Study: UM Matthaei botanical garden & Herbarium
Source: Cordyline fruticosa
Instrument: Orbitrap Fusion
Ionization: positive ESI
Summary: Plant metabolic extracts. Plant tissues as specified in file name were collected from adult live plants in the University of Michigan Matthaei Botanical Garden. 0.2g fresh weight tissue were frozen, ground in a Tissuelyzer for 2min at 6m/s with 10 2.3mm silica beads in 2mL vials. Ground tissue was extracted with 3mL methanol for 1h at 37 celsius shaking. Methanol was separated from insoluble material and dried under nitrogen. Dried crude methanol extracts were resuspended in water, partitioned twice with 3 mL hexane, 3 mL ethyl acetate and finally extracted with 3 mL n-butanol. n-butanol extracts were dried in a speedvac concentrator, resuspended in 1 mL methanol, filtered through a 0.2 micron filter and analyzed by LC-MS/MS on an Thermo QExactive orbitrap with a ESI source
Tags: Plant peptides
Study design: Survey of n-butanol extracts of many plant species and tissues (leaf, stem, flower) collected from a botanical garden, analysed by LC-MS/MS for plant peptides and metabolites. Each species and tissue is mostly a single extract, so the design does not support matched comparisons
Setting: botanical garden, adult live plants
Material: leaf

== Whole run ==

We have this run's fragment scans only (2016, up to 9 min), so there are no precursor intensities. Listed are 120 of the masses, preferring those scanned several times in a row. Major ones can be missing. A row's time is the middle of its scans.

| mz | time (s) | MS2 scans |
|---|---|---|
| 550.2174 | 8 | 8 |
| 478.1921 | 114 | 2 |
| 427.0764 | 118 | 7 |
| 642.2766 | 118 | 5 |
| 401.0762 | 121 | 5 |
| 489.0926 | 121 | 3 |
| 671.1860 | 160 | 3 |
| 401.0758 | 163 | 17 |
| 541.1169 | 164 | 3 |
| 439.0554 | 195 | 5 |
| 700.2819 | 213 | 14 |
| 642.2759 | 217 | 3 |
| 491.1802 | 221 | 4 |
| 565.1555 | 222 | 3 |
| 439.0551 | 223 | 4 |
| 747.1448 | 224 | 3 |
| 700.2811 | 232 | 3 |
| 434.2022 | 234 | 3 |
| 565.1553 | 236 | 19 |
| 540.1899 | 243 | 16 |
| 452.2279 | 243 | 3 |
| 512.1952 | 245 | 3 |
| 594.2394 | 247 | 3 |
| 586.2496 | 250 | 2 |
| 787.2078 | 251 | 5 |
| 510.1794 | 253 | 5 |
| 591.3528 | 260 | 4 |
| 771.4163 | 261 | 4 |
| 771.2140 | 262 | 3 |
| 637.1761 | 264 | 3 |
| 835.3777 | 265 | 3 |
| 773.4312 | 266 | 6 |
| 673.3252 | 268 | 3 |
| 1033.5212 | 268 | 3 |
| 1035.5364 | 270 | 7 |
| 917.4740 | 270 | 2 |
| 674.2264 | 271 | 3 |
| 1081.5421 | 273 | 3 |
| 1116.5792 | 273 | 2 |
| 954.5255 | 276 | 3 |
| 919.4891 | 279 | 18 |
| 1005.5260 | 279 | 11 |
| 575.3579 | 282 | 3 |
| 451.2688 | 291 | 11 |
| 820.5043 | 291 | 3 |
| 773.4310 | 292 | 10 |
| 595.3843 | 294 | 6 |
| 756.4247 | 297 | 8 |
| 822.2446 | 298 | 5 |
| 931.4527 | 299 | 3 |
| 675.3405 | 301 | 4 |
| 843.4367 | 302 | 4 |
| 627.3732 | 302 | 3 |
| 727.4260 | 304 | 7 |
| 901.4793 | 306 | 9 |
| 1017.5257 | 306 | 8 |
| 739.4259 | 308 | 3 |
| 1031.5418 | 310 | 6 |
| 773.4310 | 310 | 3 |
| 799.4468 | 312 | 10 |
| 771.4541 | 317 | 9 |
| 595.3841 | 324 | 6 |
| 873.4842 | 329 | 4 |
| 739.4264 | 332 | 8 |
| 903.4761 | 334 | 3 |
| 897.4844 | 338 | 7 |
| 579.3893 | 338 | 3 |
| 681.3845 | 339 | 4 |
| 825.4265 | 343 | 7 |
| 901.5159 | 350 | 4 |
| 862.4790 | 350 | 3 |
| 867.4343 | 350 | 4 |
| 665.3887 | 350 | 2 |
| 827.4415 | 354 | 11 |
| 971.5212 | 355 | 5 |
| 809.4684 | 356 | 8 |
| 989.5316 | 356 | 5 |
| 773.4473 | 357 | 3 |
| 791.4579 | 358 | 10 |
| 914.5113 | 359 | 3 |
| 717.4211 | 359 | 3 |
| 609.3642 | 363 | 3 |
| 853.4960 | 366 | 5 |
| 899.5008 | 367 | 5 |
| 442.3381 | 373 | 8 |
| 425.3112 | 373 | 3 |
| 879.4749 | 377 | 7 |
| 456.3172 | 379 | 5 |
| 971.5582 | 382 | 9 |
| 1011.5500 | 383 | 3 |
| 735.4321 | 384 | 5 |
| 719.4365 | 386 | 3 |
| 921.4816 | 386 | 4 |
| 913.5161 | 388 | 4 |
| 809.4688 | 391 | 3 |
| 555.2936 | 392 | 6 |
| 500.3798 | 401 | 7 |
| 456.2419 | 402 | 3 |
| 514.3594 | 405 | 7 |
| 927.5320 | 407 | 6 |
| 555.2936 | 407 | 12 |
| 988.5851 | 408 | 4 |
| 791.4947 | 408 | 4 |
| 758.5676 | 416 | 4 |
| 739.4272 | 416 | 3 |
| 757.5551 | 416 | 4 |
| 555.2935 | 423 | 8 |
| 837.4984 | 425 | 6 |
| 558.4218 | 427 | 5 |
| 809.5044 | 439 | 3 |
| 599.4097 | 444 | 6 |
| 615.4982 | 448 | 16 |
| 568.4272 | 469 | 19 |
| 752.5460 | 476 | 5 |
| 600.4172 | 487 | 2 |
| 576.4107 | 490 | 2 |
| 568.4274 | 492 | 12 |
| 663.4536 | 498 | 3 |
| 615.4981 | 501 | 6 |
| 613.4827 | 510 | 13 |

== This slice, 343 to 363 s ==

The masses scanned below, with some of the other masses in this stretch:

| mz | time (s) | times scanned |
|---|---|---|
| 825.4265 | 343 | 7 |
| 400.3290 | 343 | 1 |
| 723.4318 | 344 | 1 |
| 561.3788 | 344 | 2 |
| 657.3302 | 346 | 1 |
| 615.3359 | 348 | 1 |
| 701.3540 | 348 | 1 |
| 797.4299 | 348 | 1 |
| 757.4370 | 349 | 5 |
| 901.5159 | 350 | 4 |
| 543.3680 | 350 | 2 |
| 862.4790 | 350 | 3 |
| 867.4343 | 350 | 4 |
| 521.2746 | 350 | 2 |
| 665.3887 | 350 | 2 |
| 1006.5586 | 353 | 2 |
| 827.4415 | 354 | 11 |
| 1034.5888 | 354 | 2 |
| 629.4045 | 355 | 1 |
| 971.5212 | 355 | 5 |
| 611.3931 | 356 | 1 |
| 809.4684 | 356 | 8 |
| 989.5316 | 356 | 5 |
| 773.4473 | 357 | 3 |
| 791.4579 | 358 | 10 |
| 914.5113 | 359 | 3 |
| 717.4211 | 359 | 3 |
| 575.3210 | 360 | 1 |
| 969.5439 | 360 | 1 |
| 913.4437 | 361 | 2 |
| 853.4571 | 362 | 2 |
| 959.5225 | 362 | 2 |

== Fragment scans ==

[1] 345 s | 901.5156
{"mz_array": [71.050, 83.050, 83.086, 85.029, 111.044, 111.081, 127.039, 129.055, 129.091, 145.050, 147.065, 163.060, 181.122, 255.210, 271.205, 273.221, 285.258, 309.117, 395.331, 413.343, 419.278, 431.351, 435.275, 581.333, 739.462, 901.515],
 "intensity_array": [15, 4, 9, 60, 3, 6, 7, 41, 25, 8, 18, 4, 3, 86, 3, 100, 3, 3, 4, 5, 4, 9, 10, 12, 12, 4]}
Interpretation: Ion C46H77O17+, likely [M+H]+ of C46H76O17; structure open. Estimated probability 0.88.
Peak formulas, by exact mass: m/z 901.515 precursor; m/z 739.462 C40H67O12+; m/z 581.333 C31H49O10+; m/z 435.275 C25H39O6+; m/z 431.351 C28H47O3+; m/z 419.278 C25H39O5+; m/z 413.343 C28H45O2+; m/z 273.221 C19H29O+; m/z 255.210 C19H27+; m/z 147.065 C6H11O4+; m/z 145.050 C6H9O4+; m/z 129.091 C7H13O2+; m/z 129.055 C6H9O3+; m/z 111.081 C7H11O+; m/z 85.029 C4H5O2+; m/z 83.086 C6H11+; m/z 71.050 C4H7O+

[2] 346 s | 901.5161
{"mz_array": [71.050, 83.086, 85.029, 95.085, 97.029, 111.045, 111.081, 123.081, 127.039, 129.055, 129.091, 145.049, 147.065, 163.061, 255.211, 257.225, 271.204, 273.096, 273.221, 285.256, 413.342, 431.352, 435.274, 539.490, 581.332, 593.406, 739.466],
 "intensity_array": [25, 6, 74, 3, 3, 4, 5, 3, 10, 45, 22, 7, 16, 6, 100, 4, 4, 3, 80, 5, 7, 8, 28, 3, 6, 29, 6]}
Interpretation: Ion C46H77O17+, likely [M+H]+ of C46H76O17; structure open. Estimated probability 0.88.
Peak formulas, by exact mass: m/z 739.466 C40H67O12+; m/z 593.406 C34H57O8+; m/z 581.332 C31H49O10+; m/z 435.274 C25H39O6+; m/z 431.352 C28H47O3+; m/z 413.342 C28H45O2+; m/z 273.221 C19H29O+; m/z 255.211 C19H27+; m/z 163.061 C6H11O5+; m/z 147.065 C6H11O4+; m/z 145.049 C6H9O4+; m/z 129.091 C7H13O2+; m/z 129.055 C6H9O3+; m/z 111.081 C7H11O+; m/z 85.029 C4H5O2+; m/z 83.086 C6H11+; m/z 71.050 C4H7O+

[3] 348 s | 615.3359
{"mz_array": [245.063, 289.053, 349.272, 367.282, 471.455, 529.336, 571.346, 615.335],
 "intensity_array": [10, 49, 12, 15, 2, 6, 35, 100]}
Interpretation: Ion C29H52NaO12+, likely [M+Na]+ of C29H52O12; structure open. Estimated probability 0.92.
Peak formulas, by exact mass: m/z 615.335 precursor; m/z 571.346 C28H52NaO10+ loss of CO2; m/z 529.336 C26H50NaO9+ loss of C3H2O3; m/z 367.282 C20H40NaO4+; m/z 349.272 C20H38NaO3+; m/z 289.053 C9H14NaO9+; m/z 245.063 C8H14NaO7+

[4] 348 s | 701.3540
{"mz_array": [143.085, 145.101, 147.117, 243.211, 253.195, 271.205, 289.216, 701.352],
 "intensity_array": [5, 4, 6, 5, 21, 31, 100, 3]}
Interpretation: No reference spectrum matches. Ranked ion formulas (unconfirmed): C38H53O12+ 0.67. The first would be C38H52O12 as [M+H]+. Under C38H53O12+: peaks explained: 289.216 C19H29O2+, 271.205 C19H27O+, 253.195 C19H25+, 243.211 C18H27+, 147.117 C11H15+, 145.101 C11H13+, 143.085 C11H11+.

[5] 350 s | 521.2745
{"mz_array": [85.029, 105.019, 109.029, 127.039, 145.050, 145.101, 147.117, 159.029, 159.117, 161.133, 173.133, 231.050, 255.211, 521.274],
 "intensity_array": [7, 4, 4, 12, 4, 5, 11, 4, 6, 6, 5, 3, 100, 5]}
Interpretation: Tentative composition C28H41O9+. Estimated probability 0.51.
Peak formulas, by exact mass: m/z 521.274 precursor; m/z 255.211 C19H27+; m/z 173.133 C13H17+; m/z 161.133 C12H17+; m/z 159.117 C12H15+; m/z 159.029 C6H7O5+; m/z 147.117 C11H15+; m/z 145.101 C11H13+; m/z 145.050 C6H9O4+; m/z 109.029 C6H5O2+; m/z 105.019 C3H5O4+; m/z 85.029 C4H5O2+

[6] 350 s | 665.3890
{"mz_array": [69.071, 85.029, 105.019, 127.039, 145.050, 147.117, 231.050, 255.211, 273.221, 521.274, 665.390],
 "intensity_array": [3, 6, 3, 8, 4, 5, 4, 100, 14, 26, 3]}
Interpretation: Level 3: related to the [M+H]+ ion of Timosaponin a1, CC1CCC2(OC1)OC1CC3C4CCC5CC(OC6OC(CO)C(O)C(O)C6O)CCC5(C)C4CCC3(C)C1C2C, with +C3H2O3 (+86.0004 Da). 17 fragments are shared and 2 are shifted. Likely C36H56O11, observed as [M+H]+. The scaffold is a hypothesis.
Peak formulas, by exact mass: m/z 665.390 precursor; m/z 521.274 C28H41O9+; m/z 273.221 C19H29O+; m/z 255.211 C19H27+; m/z 231.050 C9H11O7+; m/z 147.117 C11H15+; m/z 145.050 C6H9O4+; m/z 85.029 C4H5O2+; m/z 69.071 C5H9+

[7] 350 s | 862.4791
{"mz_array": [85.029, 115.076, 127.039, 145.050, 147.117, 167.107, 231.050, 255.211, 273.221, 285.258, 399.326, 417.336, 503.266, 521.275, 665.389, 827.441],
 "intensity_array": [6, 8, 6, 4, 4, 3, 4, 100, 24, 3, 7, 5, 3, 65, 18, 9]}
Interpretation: Ion C42H72NO17+, likely [M+NH4]+ of C42H68O17; structure open. Estimated probability 0.90. Likely class: Steroids and steroid derivatives.
Peak formulas, by exact mass: m/z 827.441 C42H67O16+ loss of H2O + NH3; m/z 665.389 C36H57O11+; m/z 521.275 C28H41O9+; m/z 417.336 C27H45O3+; m/z 399.326 C27H43O2+; m/z 273.221 C19H29O+; m/z 255.211 C19H27+; m/z 145.050 C6H9O4+; m/z 115.076 C6H11O2+; m/z 85.029 C4H5O2+

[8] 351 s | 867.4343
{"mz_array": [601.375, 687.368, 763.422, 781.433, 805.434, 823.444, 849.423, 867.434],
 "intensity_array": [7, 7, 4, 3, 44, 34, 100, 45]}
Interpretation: Comes out with scan 7, and together they fit one molecule, C42H68O17, as [M+NH4]+ there and [M+Na]+ here. The ion is then C42H68NaO17+.
Peak formulas, by exact mass: m/z 867.434 precursor; m/z 849.423 C42H66NaO16+ loss of H2O; m/z 823.444 C41H68NaO15+ loss of CO2; m/z 805.434 C41H66NaO14+ loss of CH2O3; m/z 601.375 C35H53O8+

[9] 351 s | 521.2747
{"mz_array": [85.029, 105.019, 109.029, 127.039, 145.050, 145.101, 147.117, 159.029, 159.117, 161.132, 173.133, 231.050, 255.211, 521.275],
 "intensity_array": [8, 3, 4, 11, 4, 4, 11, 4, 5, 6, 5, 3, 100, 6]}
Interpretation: Tentative composition C28H41O9+. Estimated probability 0.51.
Peak formulas, by exact mass: m/z 521.275 precursor; m/z 255.211 C19H27+; m/z 173.133 C13H17+; m/z 161.132 C12H17+; m/z 159.117 C12H15+; m/z 159.029 C6H7O5+; m/z 147.117 C11H15+; m/z 145.101 C11H13+; m/z 145.050 C6H9O4+; m/z 85.029 C4H5O2+

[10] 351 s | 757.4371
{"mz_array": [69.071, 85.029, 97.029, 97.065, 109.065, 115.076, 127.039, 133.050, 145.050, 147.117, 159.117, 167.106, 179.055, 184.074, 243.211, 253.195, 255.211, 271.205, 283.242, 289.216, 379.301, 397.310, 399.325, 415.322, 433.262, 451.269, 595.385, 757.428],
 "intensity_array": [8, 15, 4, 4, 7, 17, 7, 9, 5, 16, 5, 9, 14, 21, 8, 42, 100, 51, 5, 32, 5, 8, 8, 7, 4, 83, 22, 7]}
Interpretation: Ion C39H65O14+, likely [M+H]+ of C39H64O14; structure open. Estimated probability 0.76.
Peak formulas, by exact mass: m/z 595.385 C33H55O9+; m/z 451.269 C25H39O7+; m/z 415.322 C27H43O3+; m/z 399.325 C27H43O2+; m/z 397.310 C27H41O2+; m/z 379.301 C27H39O+; m/z 289.216 C19H29O2+; m/z 283.242 C21H31+; m/z 271.205 C19H27O+; m/z 255.211 C19H27+; m/z 253.195 C19H25+; m/z 243.211 C18H27+; m/z 179.055 C6H11O6+; m/z 167.106 C10H15O2+; m/z 159.117 C12H15+; m/z 147.117 C11H15+; m/z 145.050 C6H9O4+; m/z 133.050 C5H9O4+; m/z 115.076 C6H11O2+; m/z 109.065 C7H9O+; m/z 97.065 C6H9O+; m/z 97.029 C5H5O2+; m/z 85.029 C4H5O2+; m/z 69.071 C5H9+

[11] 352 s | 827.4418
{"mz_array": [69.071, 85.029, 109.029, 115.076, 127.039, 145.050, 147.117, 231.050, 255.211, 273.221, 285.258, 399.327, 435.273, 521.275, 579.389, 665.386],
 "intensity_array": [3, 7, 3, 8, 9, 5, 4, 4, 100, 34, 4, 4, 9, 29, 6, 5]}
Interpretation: Comes out with scan 7, and the two masses fit one molecule, C42H68O17, as [M+NH4]+ there and [M+H-H2O]+ here. The ion is then C42H67O16+.
Peak formulas, by exact mass: m/z 579.389 C33H55O8+; m/z 521.275 C28H41O9+; m/z 435.273 C25H39O6+; m/z 285.258 C21H33+; m/z 273.221 C19H29O+; m/z 255.211 C19H27+; m/z 231.050 C9H11O7+; m/z 147.117 C11H15+; m/z 145.050 C6H9O4+; m/z 115.076 C6H11O2+; m/z 85.029 C4H5O2+

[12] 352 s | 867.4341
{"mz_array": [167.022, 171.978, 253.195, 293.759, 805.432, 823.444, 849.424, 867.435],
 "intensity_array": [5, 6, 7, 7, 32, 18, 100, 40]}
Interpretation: Comes out with scan 7, and the two masses fit one molecule, C42H68O17, as [M+NH4]+ there and [M+Na]+ here. That would make the ion C42H68NaO17+.
Peak formulas, by exact mass: m/z 867.435 precursor; m/z 849.424 C42H66NaO16+ loss of H2O; m/z 823.444 C41H68NaO15+ loss of CO2; m/z 805.432 C41H66NaO14+ loss of CH2O3; m/z 253.195 C19H25+

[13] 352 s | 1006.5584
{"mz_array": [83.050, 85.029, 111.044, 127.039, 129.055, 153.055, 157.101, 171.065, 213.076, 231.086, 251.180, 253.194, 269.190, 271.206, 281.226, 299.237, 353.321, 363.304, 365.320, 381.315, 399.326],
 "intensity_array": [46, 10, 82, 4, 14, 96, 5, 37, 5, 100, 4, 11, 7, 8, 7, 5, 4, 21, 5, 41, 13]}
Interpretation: Ion C49H84NO20+, likely [M+NH4]+ of C49H80O20; structure open. Estimated probability 0.90. Likely class: Steroids and steroid derivatives.
Peak formulas, by exact mass: m/z 399.326 C27H43O2+; m/z 381.315 C27H41O+; m/z 365.320 C27H41+; m/z 363.304 C27H39+; m/z 353.321 C26H41+; m/z 299.237 C21H31O+; m/z 281.226 C21H29+; m/z 271.206 C19H27O+; m/z 269.190 C19H25O+; m/z 253.194 C19H25+; m/z 251.180 C19H23+; m/z 231.086 C10H15O6+; m/z 213.076 C10H13O5+; m/z 171.065 C8H11O4+; m/z 157.101 C12H13+; m/z 153.055 C8H9O3+; m/z 129.055 C6H9O3+; m/z 111.044 C6H7O2+; m/z 85.029 C4H5O2+; m/z 83.050 C5H7O+

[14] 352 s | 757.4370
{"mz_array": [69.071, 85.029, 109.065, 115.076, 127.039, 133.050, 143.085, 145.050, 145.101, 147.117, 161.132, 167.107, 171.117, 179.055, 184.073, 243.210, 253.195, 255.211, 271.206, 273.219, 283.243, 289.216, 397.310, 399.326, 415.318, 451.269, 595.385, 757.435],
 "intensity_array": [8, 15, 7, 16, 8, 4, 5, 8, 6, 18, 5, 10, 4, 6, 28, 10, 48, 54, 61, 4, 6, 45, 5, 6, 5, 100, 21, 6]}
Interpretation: Ion C39H65O14+, likely [M+H]+ of C39H64O14; structure open. Estimated probability 0.86. Likely class: Steroids and steroid derivatives.
Peak formulas, by exact mass: m/z 757.435 precursor; m/z 595.385 C33H55O9+; m/z 451.269 C25H39O7+; m/z 399.326 C27H43O2+; m/z 397.310 C27H41O2+; m/z 289.216 C19H29O2+; m/z 283.243 C21H31+; m/z 271.206 C19H27O+; m/z 255.211 C19H27+; m/z 253.195 C19H25+; m/z 243.210 C18H27+; m/z 179.055 C6H11O6+; m/z 167.107 C10H15O2+; m/z 161.132 C12H17+; m/z 147.117 C11H15+; m/z 145.101 C11H13+; m/z 145.050 C6H9O4+; m/z 143.085 C11H11+; m/z 115.076 C6H11O2+; m/z 109.065 C7H9O+; m/z 85.029 C4H5O2+; m/z 69.071 C5H9+

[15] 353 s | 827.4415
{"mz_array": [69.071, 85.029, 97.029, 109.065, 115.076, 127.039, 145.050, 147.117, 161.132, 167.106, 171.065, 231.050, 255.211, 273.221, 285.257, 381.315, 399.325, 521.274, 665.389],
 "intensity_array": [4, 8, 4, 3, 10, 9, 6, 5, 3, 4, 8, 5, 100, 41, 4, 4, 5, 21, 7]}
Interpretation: Appears at about the same time as scan 7, and together they fit one molecule, C42H68O17, as [M+NH4]+ there and [M+H-H2O]+ here. So this ion is probably C42H67O16+.
Peak formulas, by exact mass: m/z 665.389 C36H57O11+; m/z 521.274 C28H41O9+; m/z 399.325 C27H43O2+; m/z 381.315 C27H41O+; m/z 273.221 C19H29O+; m/z 255.211 C19H27+; m/z 231.050 C9H11O7+; m/z 171.065 C8H11O4+; m/z 167.106 C10H15O2+; m/z 147.117 C11H15+; m/z 145.050 C6H9O4+; m/z 115.076 C6H11O2+; m/z 97.029 C5H5O2+; m/z 85.029 C4H5O2+

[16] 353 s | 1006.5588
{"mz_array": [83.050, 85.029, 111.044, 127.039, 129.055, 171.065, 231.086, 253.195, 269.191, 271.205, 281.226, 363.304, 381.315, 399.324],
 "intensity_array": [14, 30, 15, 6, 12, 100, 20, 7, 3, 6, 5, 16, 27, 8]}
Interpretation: Ion C49H84NO20+, likely [M+NH4]+ of C49H80O20; structure open. Estimated probability 0.90. Likely class: Steroids and steroid derivatives.
Peak formulas, by exact mass: m/z 381.315 C27H41O+; m/z 363.304 C27H39+; m/z 281.226 C21H29+; m/z 271.205 C19H27O+; m/z 253.195 C19H25+; m/z 231.086 C10H15O6+; m/z 171.065 C8H11O4+; m/z 129.055 C6H9O3+; m/z 111.044 C6H7O2+; m/z 85.029 C4H5O2+; m/z 83.050 C5H7O+

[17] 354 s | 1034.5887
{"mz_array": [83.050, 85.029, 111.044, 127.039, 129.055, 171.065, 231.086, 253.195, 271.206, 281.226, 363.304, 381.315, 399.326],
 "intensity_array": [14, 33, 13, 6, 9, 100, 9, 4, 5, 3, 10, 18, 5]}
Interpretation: Ion C51H88NO20+, likely [M+NH4]+ of C51H84O20; structure open. Estimated probability 0.86. Likely class: Steroids and steroid derivatives.
Peak formulas, by exact mass: m/z 399.326 C27H43O2+; m/z 381.315 C27H41O+; m/z 363.304 C27H39+; m/z 271.206 C19H27O+; m/z 253.195 C19H25+; m/z 231.086 C10H15O6+; m/z 171.065 C8H11O4+; m/z 129.055 C6H9O3+; m/z 111.044 C6H7O2+; m/z 85.029 C4H5O2+; m/z 83.050 C5H7O+

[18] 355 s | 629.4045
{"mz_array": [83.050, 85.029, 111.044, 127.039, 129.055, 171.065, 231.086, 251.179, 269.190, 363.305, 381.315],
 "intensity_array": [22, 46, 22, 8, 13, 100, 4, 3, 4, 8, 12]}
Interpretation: Ion formula C37H57O8+; adduct and structure open. Estimated probability 0.96. Likely class: Steroids and steroid derivatives.
Structure candidates for C37H60O10 [M+H-2H2O]+, most likely first: CC(=O)OC1C(OC2CC3C4CC=C5CC(O)CCC5(C)C4C(O)CC3(C)C2C(C)C(O)CCC(C)C)OC(C)C(O)C1OC(C)=O 10%; not listed 90%
Peak formulas, by exact mass: m/z 381.315 C27H41O+; m/z 363.305 C27H39+; m/z 171.065 C8H11O4+; m/z 129.055 C6H9O3+; m/z 111.044 C6H7O2+; m/z 85.029 C4H5O2+; m/z 83.050 C5H7O+

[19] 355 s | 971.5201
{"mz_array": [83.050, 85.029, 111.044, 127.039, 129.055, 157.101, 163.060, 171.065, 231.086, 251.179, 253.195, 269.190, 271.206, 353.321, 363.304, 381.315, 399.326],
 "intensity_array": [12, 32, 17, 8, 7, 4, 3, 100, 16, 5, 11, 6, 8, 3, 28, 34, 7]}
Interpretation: Elutes with scan 13, and the two masses fit one molecule, C49H80O20, as [M+NH4]+ there and [M+H-H2O]+ here. The ion is then C49H79O19+.
Peak formulas, by exact mass: m/z 399.326 C27H43O2+; m/z 381.315 C27H41O+; m/z 363.304 C27H39+; m/z 271.206 C19H27O+; m/z 269.190 C19H25O+; m/z 253.195 C19H25+; m/z 251.179 C19H23+; m/z 231.086 C10H15O6+; m/z 171.065 C8H11O4+; m/z 129.055 C6H9O3+; m/z 111.044 C6H7O2+; m/z 85.029 C4H5O2+; m/z 83.050 C5H7O+

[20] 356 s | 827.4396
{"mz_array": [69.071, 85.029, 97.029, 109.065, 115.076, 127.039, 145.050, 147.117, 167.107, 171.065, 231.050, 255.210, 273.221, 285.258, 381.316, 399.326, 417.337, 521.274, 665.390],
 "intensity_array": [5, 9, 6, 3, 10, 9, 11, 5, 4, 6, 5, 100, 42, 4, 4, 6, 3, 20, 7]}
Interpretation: Elutes with scan 7, and together they fit one molecule, C42H68O17, as [M+NH4]+ there and [M+H-H2O]+ here. The ion is then C42H67O16+.
Peak formulas, by exact mass: m/z 665.390 C36H57O11+; m/z 521.274 C28H41O9+; m/z 399.326 C27H43O2+; m/z 381.316 C27H41O+; m/z 273.221 C19H29O+; m/z 255.210 C19H27+; m/z 231.050 C9H11O7+; m/z 171.065 C8H11O4+; m/z 167.107 C10H15O2+; m/z 147.117 C11H15+; m/z 145.050 C6H9O4+; m/z 115.076 C6H11O2+; m/z 97.029 C5H5O2+; m/z 85.029 C4H5O2+; m/z 69.071 C5H9+

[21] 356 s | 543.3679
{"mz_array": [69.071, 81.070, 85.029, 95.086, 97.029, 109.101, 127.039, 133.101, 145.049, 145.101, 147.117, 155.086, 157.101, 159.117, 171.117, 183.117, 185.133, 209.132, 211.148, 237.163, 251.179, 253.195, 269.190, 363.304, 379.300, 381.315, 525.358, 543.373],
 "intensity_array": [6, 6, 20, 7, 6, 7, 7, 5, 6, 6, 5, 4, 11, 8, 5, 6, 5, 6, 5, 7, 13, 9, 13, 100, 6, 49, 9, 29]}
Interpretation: Ion formula C33H51O6+; adduct and structure open. Estimated probability 0.99. Likely class: Steroids and steroid derivatives.
Peak formulas, by exact mass: m/z 543.373 precursor; m/z 525.358 C33H49O5+ loss of H2O; m/z 381.315 C27H41O+; m/z 379.300 C27H39O+; m/z 363.304 C27H39+; m/z 269.190 C19H25O+; m/z 253.195 C19H25+; m/z 251.179 C19H23+; m/z 237.163 C18H21+; m/z 211.148 C16H19+; m/z 209.132 C16H17+; m/z 185.133 C14H17+; m/z 183.117 C14H15+; m/z 171.117 C13H15+; m/z 159.117 C12H15+; m/z 157.101 C12H13+; m/z 155.086 C12H11+; m/z 147.117 C11H15+; m/z 145.101 C11H13+; m/z 145.049 C6H9O4+; m/z 133.101 C10H13+; m/z 109.101 C8H13+; m/z 97.029 C5H5O2+; m/z 95.086 C7H11+; m/z 85.029 C4H5O2+; m/z 81.070 C6H9+; m/z 69.071 C5H9+

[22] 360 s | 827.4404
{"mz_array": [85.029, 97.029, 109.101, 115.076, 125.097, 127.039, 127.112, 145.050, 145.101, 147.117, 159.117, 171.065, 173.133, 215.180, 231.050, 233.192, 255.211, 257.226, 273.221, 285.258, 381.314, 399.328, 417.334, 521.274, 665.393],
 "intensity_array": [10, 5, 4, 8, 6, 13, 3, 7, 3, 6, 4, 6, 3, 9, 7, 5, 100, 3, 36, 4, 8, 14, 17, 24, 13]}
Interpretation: Comes out with scan 7, and the two masses fit one molecule, C42H68O17, as [M+NH4]+ there and [M+H-H2O]+ here. That would make the ion C42H67O16+.
Peak formulas, by exact mass: m/z 665.393 C36H57O11+; m/z 521.274 C28H41O9+; m/z 399.328 C27H43O2+; m/z 381.314 C27H41O+; m/z 285.258 C21H33+; m/z 273.221 C19H29O+; m/z 255.211 C19H27+; m/z 231.050 C9H11O7+; m/z 215.180 C16H23+; m/z 171.065 C8H11O4+; m/z 159.117 C12H15+; m/z 147.117 C11H15+; m/z 145.050 C6H9O4+; m/z 125.097 C8H13O+; m/z 115.076 C6H11O2+; m/z 97.029 C5H5O2+; m/z 85.029 C4H5O2+

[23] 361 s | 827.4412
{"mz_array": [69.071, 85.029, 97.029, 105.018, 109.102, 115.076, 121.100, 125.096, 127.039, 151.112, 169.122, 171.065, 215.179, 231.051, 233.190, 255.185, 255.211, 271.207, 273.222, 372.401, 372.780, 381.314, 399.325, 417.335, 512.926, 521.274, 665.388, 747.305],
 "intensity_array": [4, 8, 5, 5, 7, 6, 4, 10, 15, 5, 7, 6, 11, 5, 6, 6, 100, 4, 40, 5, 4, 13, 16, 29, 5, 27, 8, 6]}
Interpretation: Appears at about the same time as scan 7, and together they fit one molecule, C42H68O17, as [M+NH4]+ there and [M+H-H2O]+ here. That would make the ion C42H67O16+.
Peak formulas, by exact mass: m/z 665.388 C36H57O11+; m/z 521.274 C28H41O9+; m/z 417.335 C27H45O3+; m/z 399.325 C27H43O2+; m/z 381.314 C27H41O+; m/z 273.222 C19H29O+; m/z 271.207 C19H27O+; m/z 255.211 C19H27+; m/z 233.190 C16H25O+; m/z 231.051 C9H11O7+; m/z 215.179 C16H23+; m/z 171.065 C8H11O4+; m/z 169.122 C10H17O2+; m/z 151.112 C10H15O+; m/z 125.096 C8H13O+; m/z 115.076 C6H11O2+; m/z 109.102 C8H13+; m/z 105.018 C3H5O4+; m/z 97.029 C5H5O2+; m/z 85.029 C4H5O2+; m/z 69.071 C5H9+

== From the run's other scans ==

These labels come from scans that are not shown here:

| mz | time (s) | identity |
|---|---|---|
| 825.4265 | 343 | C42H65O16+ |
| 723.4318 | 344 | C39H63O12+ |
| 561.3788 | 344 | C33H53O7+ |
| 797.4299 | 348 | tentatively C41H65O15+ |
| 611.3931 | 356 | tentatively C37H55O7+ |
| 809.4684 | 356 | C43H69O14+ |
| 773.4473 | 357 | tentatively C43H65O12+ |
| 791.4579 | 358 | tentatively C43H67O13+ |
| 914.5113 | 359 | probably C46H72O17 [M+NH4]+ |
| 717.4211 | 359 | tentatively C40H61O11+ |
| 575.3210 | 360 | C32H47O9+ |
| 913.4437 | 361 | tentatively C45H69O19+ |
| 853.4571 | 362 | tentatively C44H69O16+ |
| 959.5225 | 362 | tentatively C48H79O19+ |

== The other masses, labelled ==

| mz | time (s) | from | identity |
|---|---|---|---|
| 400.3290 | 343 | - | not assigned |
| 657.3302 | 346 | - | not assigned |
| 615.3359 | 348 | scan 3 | probably C29H52O12 [M+Na]+ |
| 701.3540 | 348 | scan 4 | not assigned |
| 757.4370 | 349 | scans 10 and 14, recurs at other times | probably C39H64O14 [M+H]+ (perhaps background, or a peak's tail) |
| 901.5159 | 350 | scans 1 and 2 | probably C46H76O17 [M+H]+ |
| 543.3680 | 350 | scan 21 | C33H51O6+ |
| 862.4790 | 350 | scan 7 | probably C42H68O17 [M+NH4]+ |
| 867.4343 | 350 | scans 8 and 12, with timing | probably [M+Na]+ of the molecule that gives 862.4790 (C42H68O17) |
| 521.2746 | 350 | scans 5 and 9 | tentatively C28H41O9+ |
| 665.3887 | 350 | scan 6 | probably C36H56O11 [M+H]+ |
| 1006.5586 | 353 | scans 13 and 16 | probably C49H80O20 [M+NH4]+ |
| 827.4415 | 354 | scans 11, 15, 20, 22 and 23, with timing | probably [M+H-H2O]+ of the molecule that gives 862.4790 (C42H68O17) |
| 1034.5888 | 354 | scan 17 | probably C51H84O20 [M+NH4]+ |
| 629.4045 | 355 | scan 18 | C37H57O8+ |
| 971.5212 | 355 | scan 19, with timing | probably [M+H-H2O]+ of the molecule that gives 1006.5586 (C49H80O20) |
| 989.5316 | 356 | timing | probably [M+H]+ of the molecule that gives 1006.5586 (C49H80O20) |
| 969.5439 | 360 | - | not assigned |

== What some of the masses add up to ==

- At 350 s, 3 masses probably come from one molecule, C42H68O17: 862.4790 [M+NH4]+, 867.4343 [M+Na]+ and 827.4415 [M+H-H2O]+.
- At 353 s, 3 masses probably come from one molecule, C49H80O20: 1006.5586 [M+NH4]+, 989.5316 [M+H]+ and 971.5212 [M+H-H2O]+.